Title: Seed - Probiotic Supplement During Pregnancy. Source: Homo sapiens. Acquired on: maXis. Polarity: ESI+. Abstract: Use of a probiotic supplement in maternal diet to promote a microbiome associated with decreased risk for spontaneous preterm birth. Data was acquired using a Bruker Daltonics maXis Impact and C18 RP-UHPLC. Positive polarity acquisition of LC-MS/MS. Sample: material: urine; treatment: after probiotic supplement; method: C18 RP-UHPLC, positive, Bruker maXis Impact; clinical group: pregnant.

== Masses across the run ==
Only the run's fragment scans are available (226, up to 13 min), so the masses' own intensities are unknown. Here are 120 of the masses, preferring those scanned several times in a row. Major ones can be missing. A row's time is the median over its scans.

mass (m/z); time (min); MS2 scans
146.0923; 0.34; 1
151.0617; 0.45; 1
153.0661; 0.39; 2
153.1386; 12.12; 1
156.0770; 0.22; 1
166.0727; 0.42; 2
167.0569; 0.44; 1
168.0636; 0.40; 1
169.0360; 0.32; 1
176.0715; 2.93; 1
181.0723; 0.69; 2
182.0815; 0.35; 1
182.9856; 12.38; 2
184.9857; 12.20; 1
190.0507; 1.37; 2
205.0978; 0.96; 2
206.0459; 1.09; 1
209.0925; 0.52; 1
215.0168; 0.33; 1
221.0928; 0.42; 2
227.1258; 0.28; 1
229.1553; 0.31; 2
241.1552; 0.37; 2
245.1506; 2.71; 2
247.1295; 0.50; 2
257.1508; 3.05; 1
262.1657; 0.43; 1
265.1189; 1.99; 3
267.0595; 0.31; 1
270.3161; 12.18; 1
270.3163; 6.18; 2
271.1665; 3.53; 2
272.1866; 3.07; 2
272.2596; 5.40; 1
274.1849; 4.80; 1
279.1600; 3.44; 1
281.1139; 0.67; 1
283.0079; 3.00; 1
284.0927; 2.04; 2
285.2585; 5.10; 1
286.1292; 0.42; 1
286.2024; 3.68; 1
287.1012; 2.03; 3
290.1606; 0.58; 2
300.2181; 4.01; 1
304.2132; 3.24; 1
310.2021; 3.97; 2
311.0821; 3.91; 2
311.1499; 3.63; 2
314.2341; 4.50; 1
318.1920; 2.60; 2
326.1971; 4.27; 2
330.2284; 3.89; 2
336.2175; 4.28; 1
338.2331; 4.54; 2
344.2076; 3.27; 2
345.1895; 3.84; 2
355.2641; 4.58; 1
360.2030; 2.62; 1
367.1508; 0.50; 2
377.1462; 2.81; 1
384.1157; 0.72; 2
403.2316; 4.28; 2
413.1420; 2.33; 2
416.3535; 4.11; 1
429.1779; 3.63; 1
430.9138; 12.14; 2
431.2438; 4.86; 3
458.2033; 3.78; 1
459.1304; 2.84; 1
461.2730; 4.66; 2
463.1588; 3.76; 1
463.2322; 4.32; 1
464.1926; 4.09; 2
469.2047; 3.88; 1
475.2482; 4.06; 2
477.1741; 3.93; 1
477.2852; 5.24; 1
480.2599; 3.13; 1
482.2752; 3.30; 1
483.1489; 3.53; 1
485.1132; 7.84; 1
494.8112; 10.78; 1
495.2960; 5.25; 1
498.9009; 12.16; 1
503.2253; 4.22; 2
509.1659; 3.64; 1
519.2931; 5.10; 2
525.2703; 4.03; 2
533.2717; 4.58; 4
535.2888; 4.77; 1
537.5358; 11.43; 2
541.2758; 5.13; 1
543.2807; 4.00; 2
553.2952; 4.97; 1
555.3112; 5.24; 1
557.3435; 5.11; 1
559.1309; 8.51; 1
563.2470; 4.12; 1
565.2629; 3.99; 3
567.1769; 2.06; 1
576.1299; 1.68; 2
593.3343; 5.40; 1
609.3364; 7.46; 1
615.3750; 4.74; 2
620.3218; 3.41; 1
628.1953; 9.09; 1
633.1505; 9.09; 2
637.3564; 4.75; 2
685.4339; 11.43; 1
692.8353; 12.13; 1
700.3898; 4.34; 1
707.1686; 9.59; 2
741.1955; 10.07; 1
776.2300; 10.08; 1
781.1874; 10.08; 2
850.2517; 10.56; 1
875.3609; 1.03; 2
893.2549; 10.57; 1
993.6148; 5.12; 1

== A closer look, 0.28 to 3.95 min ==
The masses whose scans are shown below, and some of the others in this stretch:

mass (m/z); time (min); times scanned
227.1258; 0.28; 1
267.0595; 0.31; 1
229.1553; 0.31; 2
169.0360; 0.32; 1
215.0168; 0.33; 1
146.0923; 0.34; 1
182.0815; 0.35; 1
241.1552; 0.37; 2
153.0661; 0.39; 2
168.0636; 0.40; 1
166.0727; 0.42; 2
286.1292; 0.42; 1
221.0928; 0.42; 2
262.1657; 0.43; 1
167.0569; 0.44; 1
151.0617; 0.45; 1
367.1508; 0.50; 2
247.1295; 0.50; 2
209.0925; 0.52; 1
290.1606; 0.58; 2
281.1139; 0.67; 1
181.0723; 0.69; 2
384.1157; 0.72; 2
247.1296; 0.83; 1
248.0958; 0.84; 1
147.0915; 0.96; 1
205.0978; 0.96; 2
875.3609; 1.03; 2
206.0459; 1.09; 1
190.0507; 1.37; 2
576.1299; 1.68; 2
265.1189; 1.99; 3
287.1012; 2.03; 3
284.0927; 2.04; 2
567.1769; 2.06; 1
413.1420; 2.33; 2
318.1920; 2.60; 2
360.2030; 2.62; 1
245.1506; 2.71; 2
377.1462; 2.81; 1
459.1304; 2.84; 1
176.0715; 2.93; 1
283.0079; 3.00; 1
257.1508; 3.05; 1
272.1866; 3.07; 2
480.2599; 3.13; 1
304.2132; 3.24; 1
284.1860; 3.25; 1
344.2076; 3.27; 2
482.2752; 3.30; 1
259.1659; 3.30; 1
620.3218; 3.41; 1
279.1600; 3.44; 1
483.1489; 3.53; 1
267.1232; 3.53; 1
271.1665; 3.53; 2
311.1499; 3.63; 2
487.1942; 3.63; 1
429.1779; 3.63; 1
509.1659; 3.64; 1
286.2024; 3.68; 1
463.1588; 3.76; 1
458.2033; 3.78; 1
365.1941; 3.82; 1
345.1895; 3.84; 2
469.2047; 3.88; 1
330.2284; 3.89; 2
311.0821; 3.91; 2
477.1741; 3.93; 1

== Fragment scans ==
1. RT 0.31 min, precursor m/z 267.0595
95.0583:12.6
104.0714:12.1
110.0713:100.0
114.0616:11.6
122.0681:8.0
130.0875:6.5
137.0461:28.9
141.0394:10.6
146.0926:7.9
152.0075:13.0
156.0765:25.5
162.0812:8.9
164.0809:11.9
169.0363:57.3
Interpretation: By mass alone: 104.0714 C4H10NO2+.

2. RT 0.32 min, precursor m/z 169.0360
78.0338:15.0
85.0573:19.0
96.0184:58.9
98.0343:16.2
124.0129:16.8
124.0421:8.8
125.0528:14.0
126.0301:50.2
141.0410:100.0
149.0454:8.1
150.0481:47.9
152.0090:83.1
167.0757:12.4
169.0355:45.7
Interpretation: [M+H]+ of C5H4N4O3, probably Uric acid, O=c1[nH]c(=O)c2[nH]c(O)nc2[nH]1. (p = 0.82).
Candidates for C5H4N4O3 [M+H]+, with the chance of each: 0.82 Uric acid, O=c1[nH]c(=O)c2[nH]c(O)nc2[nH]1; 0.04 2,4-dihydro-1H-pyrazolo[4,3-d]pyrimidine-3,5,7-trione, O=c1[nH]c(=O)c2[nH][nH]c(=O)c2[nH]1; 0.14 other
Peak assignments: 169.0355 precursor; 141.0410 C4H5N4O2+ (CO lost); 126.0301 C4H4N3O2+ (HNCO lost); 98.0343 C3H4N3O+ (C2HNO2 lost); 96.0184 C3H2N3O+ (C2H3NO2 lost)

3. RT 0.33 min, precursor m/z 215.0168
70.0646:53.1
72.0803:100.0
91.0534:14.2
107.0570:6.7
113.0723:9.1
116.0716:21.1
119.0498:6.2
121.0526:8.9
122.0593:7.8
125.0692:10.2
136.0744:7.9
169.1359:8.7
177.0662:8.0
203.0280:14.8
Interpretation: Unassigned.

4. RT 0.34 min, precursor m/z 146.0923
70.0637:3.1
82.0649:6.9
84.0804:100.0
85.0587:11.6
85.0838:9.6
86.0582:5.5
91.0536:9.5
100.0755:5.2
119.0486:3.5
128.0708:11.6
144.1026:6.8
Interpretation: Ion formula probably C5H12N3O2+. A better scan would help confirm this.

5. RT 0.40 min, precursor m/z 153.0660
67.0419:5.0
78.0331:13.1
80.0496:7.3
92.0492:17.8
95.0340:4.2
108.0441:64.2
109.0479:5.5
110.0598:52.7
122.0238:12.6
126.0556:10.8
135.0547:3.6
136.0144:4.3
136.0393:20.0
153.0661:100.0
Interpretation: C7H8N2O2, seen as [M+H]+; assigned to N1-Methyl-2-pyridone-5-carboxamide, Cn1cc(C(N)=O)ccc1=O. (p = 0.97).
Candidates for C7H8N2O2 [M+H]+, with the chance of each: 0.97 N1-Methyl-2-pyridone-5-carboxamide, Cn1cc(C(N)=O)ccc1=O; 0.03 other
Peak assignments: 153.0661 precursor; 136.0393 C7H6NO2+ (NH3 lost); 135.0547 C7H7N2O+ (H2O lost); 126.0556 C6H8NO2+ (HCN lost); 122.0238 C6H4NO2+ (CH5N lost); 110.0598 C6H8NO+ (HNCO lost); 108.0441 C6H6NO+ (CH3NO lost); 92.0492 C6H6N+ (CH3NO2 lost); 80.0496 C5H6N+ (C2H3NO2 lost); 78.0331 C5H4N+ (C2H5NO2 lost)

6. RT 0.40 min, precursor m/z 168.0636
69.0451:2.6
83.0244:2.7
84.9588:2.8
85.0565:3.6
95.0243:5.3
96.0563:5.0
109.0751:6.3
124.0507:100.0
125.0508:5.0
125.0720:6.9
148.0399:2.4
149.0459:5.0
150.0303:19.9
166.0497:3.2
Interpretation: By mass alone: 95.0243 C4H3N2O+.

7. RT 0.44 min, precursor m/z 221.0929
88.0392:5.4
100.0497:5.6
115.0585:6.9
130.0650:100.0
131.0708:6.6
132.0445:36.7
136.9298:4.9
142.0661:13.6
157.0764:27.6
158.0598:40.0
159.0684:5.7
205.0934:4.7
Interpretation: Likely formula C11H12N2O3 ([M+H]+, ion C11H13N2O3+). (p = 0.95). Likely class: Indoles and derivatives.
Candidates for C11H12N2O3 [M+H]+, with the chance of each: 0.39 Oxindolylalanine, NC(CC1C(=O)Nc2ccccc21)C(=O)O; 0.05 2-amino-3-(3-hydroxyindol-3-yl)propanoic acid, NC(CC1(O)C=Nc2ccccc21)C(=O)O; 0.04 2-(3-amino-2-oxo-3,4-dihydro-1H-quinolin-4-yl)acetic acid, NC1C(=O)Nc2ccccc2C1CC(=O)O; 0.03 NC1CC2(O)C(O)c3ccccc3N2C1=O (in silico); 0.49 other
Peak assignments: 158.0598 C10H8NO+ (CH5NO2 lost); 157.0764 C10H9N2+ (CH2O2 + H2O lost); 142.0661 C10H8N+ (CH5NO3 lost); 132.0445 C8H6NO+ (C3H7NO2 lost); 130.0650 C9H8N+ (C2H5NO3 lost); 88.0392 C3H6NO2+

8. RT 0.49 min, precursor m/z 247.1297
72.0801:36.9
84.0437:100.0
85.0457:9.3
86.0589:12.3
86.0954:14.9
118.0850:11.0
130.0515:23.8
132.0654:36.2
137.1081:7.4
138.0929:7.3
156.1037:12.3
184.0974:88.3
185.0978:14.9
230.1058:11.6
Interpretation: Likely formula C10H18N2O5 ([M+H]+, ion C10H19N2O5+). A better scan would help confirm this. (p = 0.75).
Peak assignments: 184.0974 C9H14NO3+ (CH5NO2 lost); 137.1081 C8H13N2+; 132.0654 C5H10NO3+; 84.0437 C4H6NO+; 72.0801 C4H10N+

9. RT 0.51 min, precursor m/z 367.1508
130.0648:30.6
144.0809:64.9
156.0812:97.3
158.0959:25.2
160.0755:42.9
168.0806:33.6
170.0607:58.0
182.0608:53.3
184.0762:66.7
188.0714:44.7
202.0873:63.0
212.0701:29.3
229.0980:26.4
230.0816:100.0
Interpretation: Tentative: 1-beta-D-Glucopyranosyl-L-tryptophan (C17H22N2O7, [M+H]+), O1C(CO)C(O)C(O)C(O)C1n1cc(CC(N)C(=O)O)c2ccccc21, or a close isomer.
Peak assignments: 230.0816 C13H12NO3+; 229.0980 C13H13N2O2+; 202.0873 C12H12NO2+; 188.0714 C11H10NO2+; 184.0762 C12H10NO+; 182.0608 C12H8NO+; 170.0607 C11H8NO+; 168.0806 C12H10N+; 160.0755 C10H10NO+; 158.0959 C11H12N+; 156.0812 C11H10N+; 144.0809 C10H10N+; 130.0648 C9H8N+

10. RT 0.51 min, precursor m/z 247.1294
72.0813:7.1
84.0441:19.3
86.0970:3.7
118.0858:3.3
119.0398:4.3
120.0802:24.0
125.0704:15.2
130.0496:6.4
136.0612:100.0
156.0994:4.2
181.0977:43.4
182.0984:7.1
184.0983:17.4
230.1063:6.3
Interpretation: Likely formula C10H18N2O5 ([M+H]+, ion C10H19N2O5+). (p = 0.80).
Candidates for C10H18N2O5 [M+H]+, with the chance of each: 0.27 gamma-glutamylvaline, CC(C)C(NC(=O)CCC(N)C(=O)O)C(=O)O; 0.07 2-amino-5-[[(1S)-1-carboxybutyl]amino]-5-oxopentanoic acid, CCCC(NC(=O)CCC(N)C(=O)O)C(=O)O; 0.66 other
Peak assignments: 181.0977 C9H13N2O2+; 136.0612 C4H10NO4+; 130.0496 C5H8NO3+; 125.0704 C6H9N2O+; 120.0802 C8H10N+; 84.0441 C4H6NO+; 72.0813 C4H10N+

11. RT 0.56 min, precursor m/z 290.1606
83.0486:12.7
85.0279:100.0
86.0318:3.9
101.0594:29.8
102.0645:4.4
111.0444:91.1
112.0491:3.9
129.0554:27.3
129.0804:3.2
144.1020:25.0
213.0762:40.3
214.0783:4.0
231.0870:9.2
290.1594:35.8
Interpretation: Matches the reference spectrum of CAR 6:1;O2: C13H23NO6, ion [M+H]+. The places of the oxygens and of any double bond are not determined.
Peak assignments: 290.1594 precursor; 231.0870 C10H15O6+ (C3H9N lost); 213.0762 C10H13O5+; 144.1020 C7H14NO2+; 129.0554 C6H9O3+; 111.0444 C6H7O2+; 101.0594 C5H9O2+; 85.0279 C4H5O2+; 83.0486 C5H7O+

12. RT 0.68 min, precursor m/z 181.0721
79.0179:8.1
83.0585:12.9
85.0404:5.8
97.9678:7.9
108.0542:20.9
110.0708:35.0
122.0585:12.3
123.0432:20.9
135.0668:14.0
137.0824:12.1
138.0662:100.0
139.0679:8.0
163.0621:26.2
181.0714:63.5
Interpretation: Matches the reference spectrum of Theobromine. Formula C7H8N4O2, ion [M+H]+, structure O=c1[nH]c(=O)n(C)c2ncn(C)c12.
Peak assignments: 181.0714 precursor; 163.0621 C7H7N4O+ (H2O lost); 138.0662 C6H8N3O+ (HNCO lost); 137.0824 C6H9N4+ (CO2 lost); 135.0668 C6H7N4+ (CH2O2 lost); 122.0585 C5H6N4+•; 110.0708 C5H8N3+ (C2HNO2 lost)

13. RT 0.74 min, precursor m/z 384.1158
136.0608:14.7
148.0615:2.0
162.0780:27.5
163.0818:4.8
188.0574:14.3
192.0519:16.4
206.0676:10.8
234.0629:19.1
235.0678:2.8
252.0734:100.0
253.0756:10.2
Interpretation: Putatively S-N6-succinyladenosine (C14H17N5O8, [M+H]+): O=C(O)CC(Nc1ncnc2c1ncn2C1OC(CO)C(O)C1O)C(=O)O.
Peak assignments: 252.0734 C9H10N5O4+ (*n1cnc2c(NC(CC(=O)O)C(=O)O)ncnc21); 234.0629 C9H8N5O3+; 206.0676 C8H8N5O2+; 192.0519 C7H6N5O2+; 188.0574 C8H6N5O+; 162.0780 C7H8N5+; 148.0615 C6H6N5+

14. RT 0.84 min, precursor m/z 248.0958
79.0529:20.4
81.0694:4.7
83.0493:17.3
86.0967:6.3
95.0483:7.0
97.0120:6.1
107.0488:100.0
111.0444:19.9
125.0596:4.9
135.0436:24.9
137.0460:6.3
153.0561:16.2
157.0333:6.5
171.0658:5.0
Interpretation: Ion formula probably C10H18NO4S+. (p = 0.77).
Peak assignments: 171.0658 C8H11O4+ (C2H7NS lost); 135.0436 C8H7O2+; 125.0596 C7H9O2+; 111.0444 C6H7O2+; 107.0488 C7H7O+; 95.0483 C6H7O+; 83.0493 C5H7O+; 81.0694 C6H9+

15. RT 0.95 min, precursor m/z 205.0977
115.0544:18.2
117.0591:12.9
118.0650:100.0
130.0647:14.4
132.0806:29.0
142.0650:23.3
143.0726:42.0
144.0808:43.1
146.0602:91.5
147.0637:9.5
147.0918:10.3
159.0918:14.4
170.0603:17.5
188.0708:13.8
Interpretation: Neutral formula C11H12N2O2 ([M+H]+); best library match Tryptophan, SMILES NC(Cc1c[nH]c2ccccc12)C(=O)O.
Peak assignments: 188.0708 C11H10NO2+ (NH3 lost); 170.0603 C11H8NO+ (H2O + NH3 lost); 159.0918 C10H11N2+ tryptophan immonium; 146.0602 C9H8NO+ (C2H5NO lost); 144.0808 C10H10N+ (CH3NO2 lost); 143.0726 C10H9N+•; 142.0650 C10H8N+ (CH5NO2 lost); 132.0806 C9H10N+ (*Cc1c[nH]c2ccccc12); 130.0647 C9H8N+ indolylmethyl (quinolinium); 118.0650 C8H8N+ (*c1c[nH]c2ccccc12); 115.0544 C9H7+ (C2H6N2O2 lost)

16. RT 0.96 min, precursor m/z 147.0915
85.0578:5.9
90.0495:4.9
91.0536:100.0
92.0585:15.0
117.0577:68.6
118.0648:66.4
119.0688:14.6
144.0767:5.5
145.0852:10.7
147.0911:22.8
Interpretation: Likely formula C9H10N2 ([M+H]+, ion C9H11N2+). (p = 0.87).
Peak assignments: 118.0648 C8H8N+ (CH3N lost); 117.0577 C8H7N+•; 91.0536 C7H7+ (C2H4N2 lost)

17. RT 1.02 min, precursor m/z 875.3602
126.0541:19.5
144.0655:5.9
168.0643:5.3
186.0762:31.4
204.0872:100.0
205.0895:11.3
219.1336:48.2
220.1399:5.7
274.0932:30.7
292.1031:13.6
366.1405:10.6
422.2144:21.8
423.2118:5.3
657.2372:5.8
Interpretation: Ion formula probably C34H59N4O22+. (p = 0.58).
Peak assignments: 657.2372 C25H41N2O18+; 422.2144 C17H32N3O9+; 366.1405 C14H24NO10+; 292.1031 C11H18NO8+; 274.0932 C11H16NO7+; 219.1336 C9H19N2O4+; 204.0872 C8H14NO5+; 186.0762 C8H12NO4+; 144.0655 C6H10NO3+; 126.0541 C6H8NO2+

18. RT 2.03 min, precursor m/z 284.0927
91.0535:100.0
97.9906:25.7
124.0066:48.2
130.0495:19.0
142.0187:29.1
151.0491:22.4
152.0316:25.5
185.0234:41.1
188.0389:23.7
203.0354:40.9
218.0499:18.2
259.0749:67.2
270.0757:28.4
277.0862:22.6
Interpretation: By mass alone: 130.0495 C5H8NO3+, 91.0535 C7H7+.

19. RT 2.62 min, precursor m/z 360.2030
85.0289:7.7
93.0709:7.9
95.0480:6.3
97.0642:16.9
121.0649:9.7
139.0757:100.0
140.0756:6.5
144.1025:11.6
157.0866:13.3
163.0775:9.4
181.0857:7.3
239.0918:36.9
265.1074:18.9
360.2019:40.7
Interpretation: Likely formula C17H29NO7 ([M+H]+, ion C17H30NO7+). (p = 0.90).
Peak assignments: 360.2019 precursor; 265.1074 C14H17O5+; 181.0857 C10H13O3+; 157.0866 C8H13O3+; 144.1025 C7H14NO2+; 139.0757 C8H11O2+; 121.0649 C8H9O+; 97.0642 C6H9O+; 85.0289 C4H5O2+

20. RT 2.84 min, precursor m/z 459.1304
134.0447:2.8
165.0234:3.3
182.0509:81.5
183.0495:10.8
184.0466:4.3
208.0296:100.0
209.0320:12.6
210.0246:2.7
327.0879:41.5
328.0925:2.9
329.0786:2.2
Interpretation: [M+H]+ of C16H22N6O8S, probably CSc1nc(NC(=O)NC(C(=O)O)C(C)O)c2ncn(C3OC(CO)C(O)C3O)c2n1. (p = 0.74).
Candidates for C16H22N6O8S [M+H]+, with the chance of each: 0.74 CSc1nc(NC(=O)NC(C(=O)O)C(C)O)c2ncn(C3OC(CO)C(O)C3O)c2n1; 0.26 other
Peak assignments: 327.0879 C11H15N6O4S+ (*n1cnc2c(NC(=O)NC(C(=O)O)C(C)O)nc(SC)nc21); 208.0296 C7H6N5OS+; 184.0466 C5H6N5O3+; 183.0495 C5H11O7+

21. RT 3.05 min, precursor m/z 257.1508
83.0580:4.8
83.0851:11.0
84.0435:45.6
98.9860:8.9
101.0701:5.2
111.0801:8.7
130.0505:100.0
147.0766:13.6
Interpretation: Likely formula C12H20N2O4 ([M+H]+, ion C12H21N2O4+). (p = 0.71).
Candidates for C12H20N2O4 [M+H]+, with the chance of each: 0.17 N(2)-[(2E)-3-methylhex-2-enoyl]-glutamine, CCCC(C)=CC(=O)NC(CCC(N)=O)C(=O)O; 0.06 5-amino-2-(hept-2-enoylamino)-5-oxopentanoic acid, CCCCC=CC(=O)NC(CCC(N)=O)C(=O)O (in silico); 0.77 other
Peak assignments: 147.0766 C5H11N2O3+; 130.0505 C5H8NO3+; 111.0801 C7H11O+; 101.0701 C4H9N2O+; 84.0435 C4H6NO+; 83.0851 C6H11+

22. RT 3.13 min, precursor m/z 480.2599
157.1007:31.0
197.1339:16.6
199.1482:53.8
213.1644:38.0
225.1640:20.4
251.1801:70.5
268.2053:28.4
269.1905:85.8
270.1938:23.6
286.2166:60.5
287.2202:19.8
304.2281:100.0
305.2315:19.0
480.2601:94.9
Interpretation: Likely formula C25H37NO8 ([M+H]+, ion C25H38NO8+). (p = 0.89).
Peak assignments: 480.2601 precursor; 304.2281 C19H30NO2+; 286.2166 C19H28NO+; 269.1905 C19H25O+; 268.2053 C19H26N+; 251.1801 C19H23+; 225.1640 C17H21+; 213.1644 C16H21+; 199.1482 C15H19+; 157.1007 C12H13+

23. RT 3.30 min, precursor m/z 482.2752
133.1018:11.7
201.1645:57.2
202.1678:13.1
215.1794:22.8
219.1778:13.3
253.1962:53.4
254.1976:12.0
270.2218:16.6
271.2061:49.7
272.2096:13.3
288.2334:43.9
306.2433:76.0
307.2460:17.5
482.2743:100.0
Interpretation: Likely formula C25H39NO8 ([M+H]+, ion C25H40NO8+). (p = 0.87).
Peak assignments: 482.2743 precursor; 306.2433 C19H32NO2+; 288.2334 C19H30NO+; 271.2061 C19H27O+; 270.2218 C19H28N+; 253.1962 C19H25+; 215.1794 C16H23+; 201.1645 C15H21+; 133.1018 C10H13+

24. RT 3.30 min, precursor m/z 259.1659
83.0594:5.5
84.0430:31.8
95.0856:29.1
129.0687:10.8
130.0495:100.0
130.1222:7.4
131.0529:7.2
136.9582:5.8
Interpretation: Tentatively 4-methylhexanoylglutamine, CCC(C)CCC(=O)NC(CCC(N)=O)C(=O)O or a related isomer (C12H22N2O4, [M+H]+). (p = 0.52).
Peak assignments: 130.1222 C7H16NO+; 130.0495 C5H8NO3+; 95.0856 C7H11+; 83.0594 C4H7N2+

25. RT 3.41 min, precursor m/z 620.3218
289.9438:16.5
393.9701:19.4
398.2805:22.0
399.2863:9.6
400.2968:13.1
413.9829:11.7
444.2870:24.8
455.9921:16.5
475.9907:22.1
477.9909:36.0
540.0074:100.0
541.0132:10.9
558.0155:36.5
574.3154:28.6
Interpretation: Losses from the precursor: CH2O2 to 574.3154, C6H8O6 to 444.2870.

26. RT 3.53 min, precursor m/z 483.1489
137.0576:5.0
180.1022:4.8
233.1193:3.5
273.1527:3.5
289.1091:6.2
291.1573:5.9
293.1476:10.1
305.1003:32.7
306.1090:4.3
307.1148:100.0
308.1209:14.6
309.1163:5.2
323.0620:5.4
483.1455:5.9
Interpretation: Ion formula probably C20H28NaO12+. (p = 0.70).
Peak assignments: 483.1455 precursor; 323.0620 C11H15O11+; 307.1148 C14H20NaO6+; 137.0576 C6H10NaO2+

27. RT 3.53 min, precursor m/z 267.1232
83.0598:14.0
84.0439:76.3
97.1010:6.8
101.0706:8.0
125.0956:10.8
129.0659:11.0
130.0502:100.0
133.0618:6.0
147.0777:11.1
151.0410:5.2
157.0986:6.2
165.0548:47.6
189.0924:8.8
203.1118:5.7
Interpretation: Ion formula C14H19O5+; adduct and structure open. This ion alone may not settle the call. Much of the strong signal is not assigned to this ion.

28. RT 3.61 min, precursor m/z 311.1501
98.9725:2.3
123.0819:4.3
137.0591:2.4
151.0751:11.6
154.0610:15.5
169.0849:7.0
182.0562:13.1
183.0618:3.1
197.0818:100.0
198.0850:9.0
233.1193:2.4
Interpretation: Likely formula C16H22O6 ([M+H]+, ion C16H23O6+). (p = 0.77).
Candidates for C16H22O6 [M+H]+, with the chance of each: 0.23 COC1=C(OC)C(=O)C(CCC(C)CCC(=O)O)=C(C)C1=O; 0.14 COc1c(O)c(C)c2c(c1OC)OC(C)(CCC(=O)O)CC2; 0.63 other
Peak assignments: 197.0818 C10H13O4+; 169.0849 C9H13O3+; 151.0751 C9H11O2+

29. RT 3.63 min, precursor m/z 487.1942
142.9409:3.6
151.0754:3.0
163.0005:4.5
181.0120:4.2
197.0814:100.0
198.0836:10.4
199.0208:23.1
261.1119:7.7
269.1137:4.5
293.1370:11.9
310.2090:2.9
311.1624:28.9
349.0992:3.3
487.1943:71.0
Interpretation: Tentatively 16-Glucuronide-estriol, CC12CCC3c4ccc(O)cc4CCC3C1CC(OC1OC(C(=O)O)C(O)C(O)C1O)C2O or a related isomer (C24H32O9, [M+Na]+). (p = 0.59).
Peak assignments: 487.1943 precursor; 311.1624 C18H24NaO3+; 269.1137 C15H18NaO3+; 261.1119 C15H17O4+; 199.0208 C6H8NaO6+; 197.0814 C10H13O4+; 163.0005 C6H4NaO4+

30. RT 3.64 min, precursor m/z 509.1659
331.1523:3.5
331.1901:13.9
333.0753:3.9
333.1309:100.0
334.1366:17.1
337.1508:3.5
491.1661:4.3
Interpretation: Ion formula probably C22H30NaO12+. (p = 0.67).
Peak assignments: 333.1309 C16H22NaO6+

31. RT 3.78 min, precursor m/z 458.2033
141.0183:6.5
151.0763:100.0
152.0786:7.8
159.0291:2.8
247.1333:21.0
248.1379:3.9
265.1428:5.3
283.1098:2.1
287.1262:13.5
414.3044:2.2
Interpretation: Ion formula probably C21H32NO10+. A better scan would help confirm this.

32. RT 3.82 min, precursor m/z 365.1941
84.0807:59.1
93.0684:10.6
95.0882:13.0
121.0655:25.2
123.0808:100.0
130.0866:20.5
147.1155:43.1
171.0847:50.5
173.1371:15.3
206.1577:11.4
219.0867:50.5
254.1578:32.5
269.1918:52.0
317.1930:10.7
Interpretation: Ion formula probably C16H33N2O3S2+. (p = 0.58).
Candidates for C16H32N2O3S2 [M+H]+, with the chance of each: 0.12 CSCCC(CCCCC(=O)NCCCCC(N)C(=O)O)SC (in silico); 0.88 other
Peak assignments: 269.1918 C16H29OS+ (H4N2O2S lost); 254.1578 C14H24NOS+; 219.0867 C10H19OS2+; 206.1577 C10H24NOS+; 171.0847 C9H15OS+; 130.0866 C6H12NO2+; 123.0808 C8H11O+; 121.0655 C8H9O+; 84.0807 C5H10N+

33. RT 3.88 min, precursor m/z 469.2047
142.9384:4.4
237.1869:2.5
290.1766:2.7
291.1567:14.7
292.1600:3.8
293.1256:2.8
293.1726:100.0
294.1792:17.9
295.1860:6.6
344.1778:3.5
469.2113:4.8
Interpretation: Ion formula probably C21H34NaO10+. (p = 0.67).
Peak assignments: 293.1726 C15H26NaO4+; 291.1567 C15H24NaO4+

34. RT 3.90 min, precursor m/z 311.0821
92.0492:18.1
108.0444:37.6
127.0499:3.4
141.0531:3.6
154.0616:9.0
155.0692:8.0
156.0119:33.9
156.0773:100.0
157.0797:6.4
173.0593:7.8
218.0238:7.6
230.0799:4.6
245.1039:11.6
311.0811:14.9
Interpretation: [M+H]+ of C12H14N4O4S, probably Sulfadimethoxine, COc1cc(NS(=O)(=O)c2ccc(N)cc2)nc(OC)n1. (p = 0.79). Likely class: Benzene and substituted derivatives.
Candidates for C12H14N4O4S [M+H]+, with the chance of each: 0.79 Sulfadimethoxine, COc1cc(NS(=O)(=O)c2ccc(N)cc2)nc(OC)n1; 0.09 sulphamoprine, COc1cc(OC)nc(NS(=O)(=O)c2ccc(N)cc2)n1; 0.05 Sulfadoxine, COc1ncnc(NS(=O)(=O)c2ccc(N)cc2)c1OC; 0.07 other
Peak assignments: 311.0811 precursor; 245.1039 C12H13N4O2+ (H2O2S lost); 218.0238 C6H8N3O4S+ (*S(=O)(=O)Nc1cc(OC)nc(OC)n1); 156.0773 C6H10N3O2+ (*Nc1cc(OC)nc(OC)n1); 156.0119 C6H6NO2S+ (*S(=O)(=O)c1ccc(N)cc1); 154.0616 C6H8N3O2+ (*Nc1cc(OC)nc(OC)n1); 108.0444 C6H6NO+; 92.0492 C6H6N+ (*c1ccc(N)cc1)

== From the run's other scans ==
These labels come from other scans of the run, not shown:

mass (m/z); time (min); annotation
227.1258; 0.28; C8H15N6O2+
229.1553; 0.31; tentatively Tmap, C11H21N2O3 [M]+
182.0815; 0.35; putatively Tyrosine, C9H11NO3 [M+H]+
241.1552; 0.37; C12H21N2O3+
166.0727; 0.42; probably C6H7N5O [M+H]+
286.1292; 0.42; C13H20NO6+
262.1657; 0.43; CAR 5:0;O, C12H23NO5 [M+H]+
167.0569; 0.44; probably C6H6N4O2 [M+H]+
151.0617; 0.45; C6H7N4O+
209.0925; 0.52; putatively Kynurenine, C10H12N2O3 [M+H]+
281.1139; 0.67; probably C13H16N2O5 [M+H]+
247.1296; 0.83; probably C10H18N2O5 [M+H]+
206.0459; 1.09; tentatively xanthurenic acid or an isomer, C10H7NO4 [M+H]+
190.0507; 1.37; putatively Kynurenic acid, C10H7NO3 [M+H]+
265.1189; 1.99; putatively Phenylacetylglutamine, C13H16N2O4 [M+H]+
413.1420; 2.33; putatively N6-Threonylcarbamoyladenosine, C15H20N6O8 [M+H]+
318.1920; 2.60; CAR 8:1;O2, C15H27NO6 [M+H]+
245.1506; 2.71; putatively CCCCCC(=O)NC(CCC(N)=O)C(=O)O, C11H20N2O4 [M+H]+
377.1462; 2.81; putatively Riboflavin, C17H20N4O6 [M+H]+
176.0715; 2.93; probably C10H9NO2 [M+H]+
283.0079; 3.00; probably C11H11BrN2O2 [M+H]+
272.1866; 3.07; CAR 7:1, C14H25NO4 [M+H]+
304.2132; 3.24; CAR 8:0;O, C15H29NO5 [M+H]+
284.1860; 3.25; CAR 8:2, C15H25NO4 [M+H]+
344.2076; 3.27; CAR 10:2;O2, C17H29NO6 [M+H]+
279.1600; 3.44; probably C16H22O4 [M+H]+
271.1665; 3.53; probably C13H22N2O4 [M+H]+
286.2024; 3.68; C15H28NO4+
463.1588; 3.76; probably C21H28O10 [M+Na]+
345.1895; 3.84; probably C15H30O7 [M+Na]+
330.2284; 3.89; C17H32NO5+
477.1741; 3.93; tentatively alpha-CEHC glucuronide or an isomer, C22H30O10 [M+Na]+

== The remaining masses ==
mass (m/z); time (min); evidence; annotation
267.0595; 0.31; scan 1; no label
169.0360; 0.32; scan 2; likely Uric acid, C5H4N4O3 [M+H]+
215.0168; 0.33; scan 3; no label
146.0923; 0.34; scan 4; tentatively C5H12N3O2+
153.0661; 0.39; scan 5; N1-Methyl-2-pyridone-5-carboxamide, C7H8N2O2 [M+H]+
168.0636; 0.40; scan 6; no label
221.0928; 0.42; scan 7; probably C11H12N2O3 [M+H]+
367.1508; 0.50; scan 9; tentatively 1-beta-D-Glucopyranosyl-L-tryptophan or an isomer, C17H22N2O7 [M+H]+
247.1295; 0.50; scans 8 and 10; probably C10H18N2O5 [M+H]+
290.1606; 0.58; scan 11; putatively CAR 6:1;O2, C13H23NO6 [M+H]+
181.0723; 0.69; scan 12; putatively Theobromine, C7H8N4O2 [M+H]+
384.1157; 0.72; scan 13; putatively S-N6-succinyladenosine, C14H17N5O8 [M+H]+
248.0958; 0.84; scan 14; tentatively C10H18NO4S+
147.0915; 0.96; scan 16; probably C9H10N2 [M+H]+
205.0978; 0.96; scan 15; putatively Tryptophan, C11H12N2O2 [M+H]+
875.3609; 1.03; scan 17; tentatively C34H59N4O22+
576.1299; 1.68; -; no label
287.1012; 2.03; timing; probably [M+Na]+ of the molecule that gives 265.1189 (putatively Phenylacetylglutamine)
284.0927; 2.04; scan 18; no label
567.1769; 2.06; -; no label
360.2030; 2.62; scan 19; probably C17H29NO7 [M+H]+
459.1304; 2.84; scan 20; likely CSc1nc(NC(=O)NC(C(=O)O)C(C)O)c2ncn(C3OC(CO)C(O)C3O)c2n1, C16H22N6O8S [M+H]+
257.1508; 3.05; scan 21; probably C12H20N2O4 [M+H]+
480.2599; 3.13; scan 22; probably C25H37NO8 [M+H]+
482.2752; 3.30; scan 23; probably C25H39NO8 [M+H]+
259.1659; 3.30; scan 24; tentatively 4-methylhexanoylglutamine or an isomer, C12H22N2O4 [M+H]+
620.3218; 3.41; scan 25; no label
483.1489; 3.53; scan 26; tentatively C20H28NaO12+
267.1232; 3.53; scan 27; probably C14H19O5+ (the spectrum may be mixed)
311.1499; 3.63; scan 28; probably C16H22O6 [M+H]+
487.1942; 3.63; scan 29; tentatively 16-Glucuronide-estriol or an isomer, C24H32O9 [M+Na]+
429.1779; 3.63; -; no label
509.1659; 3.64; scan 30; tentatively C22H30NaO12+
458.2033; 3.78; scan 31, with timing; probably [M+NH4]+ of the molecule that gives 463.1588 (C21H28O10)
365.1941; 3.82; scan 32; tentatively C16H33N2O3S2+
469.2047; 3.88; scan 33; tentatively C21H34NaO10+
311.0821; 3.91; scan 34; likely Sulfadimethoxine, C12H14N4O4S [M+H]+, often an added standard

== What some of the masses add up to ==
- At 1.99 min, 2 masses probably come from one molecule, putatively Phenylacetylglutamine (C13H16N2O4): 265.1189 [M+H]+ and 287.1012 [M+Na]+.
- At 3.76 min, 2 masses probably come from one molecule, C21H28O10: 463.1588 [M+Na]+ and 458.2033 [M+NH4]+.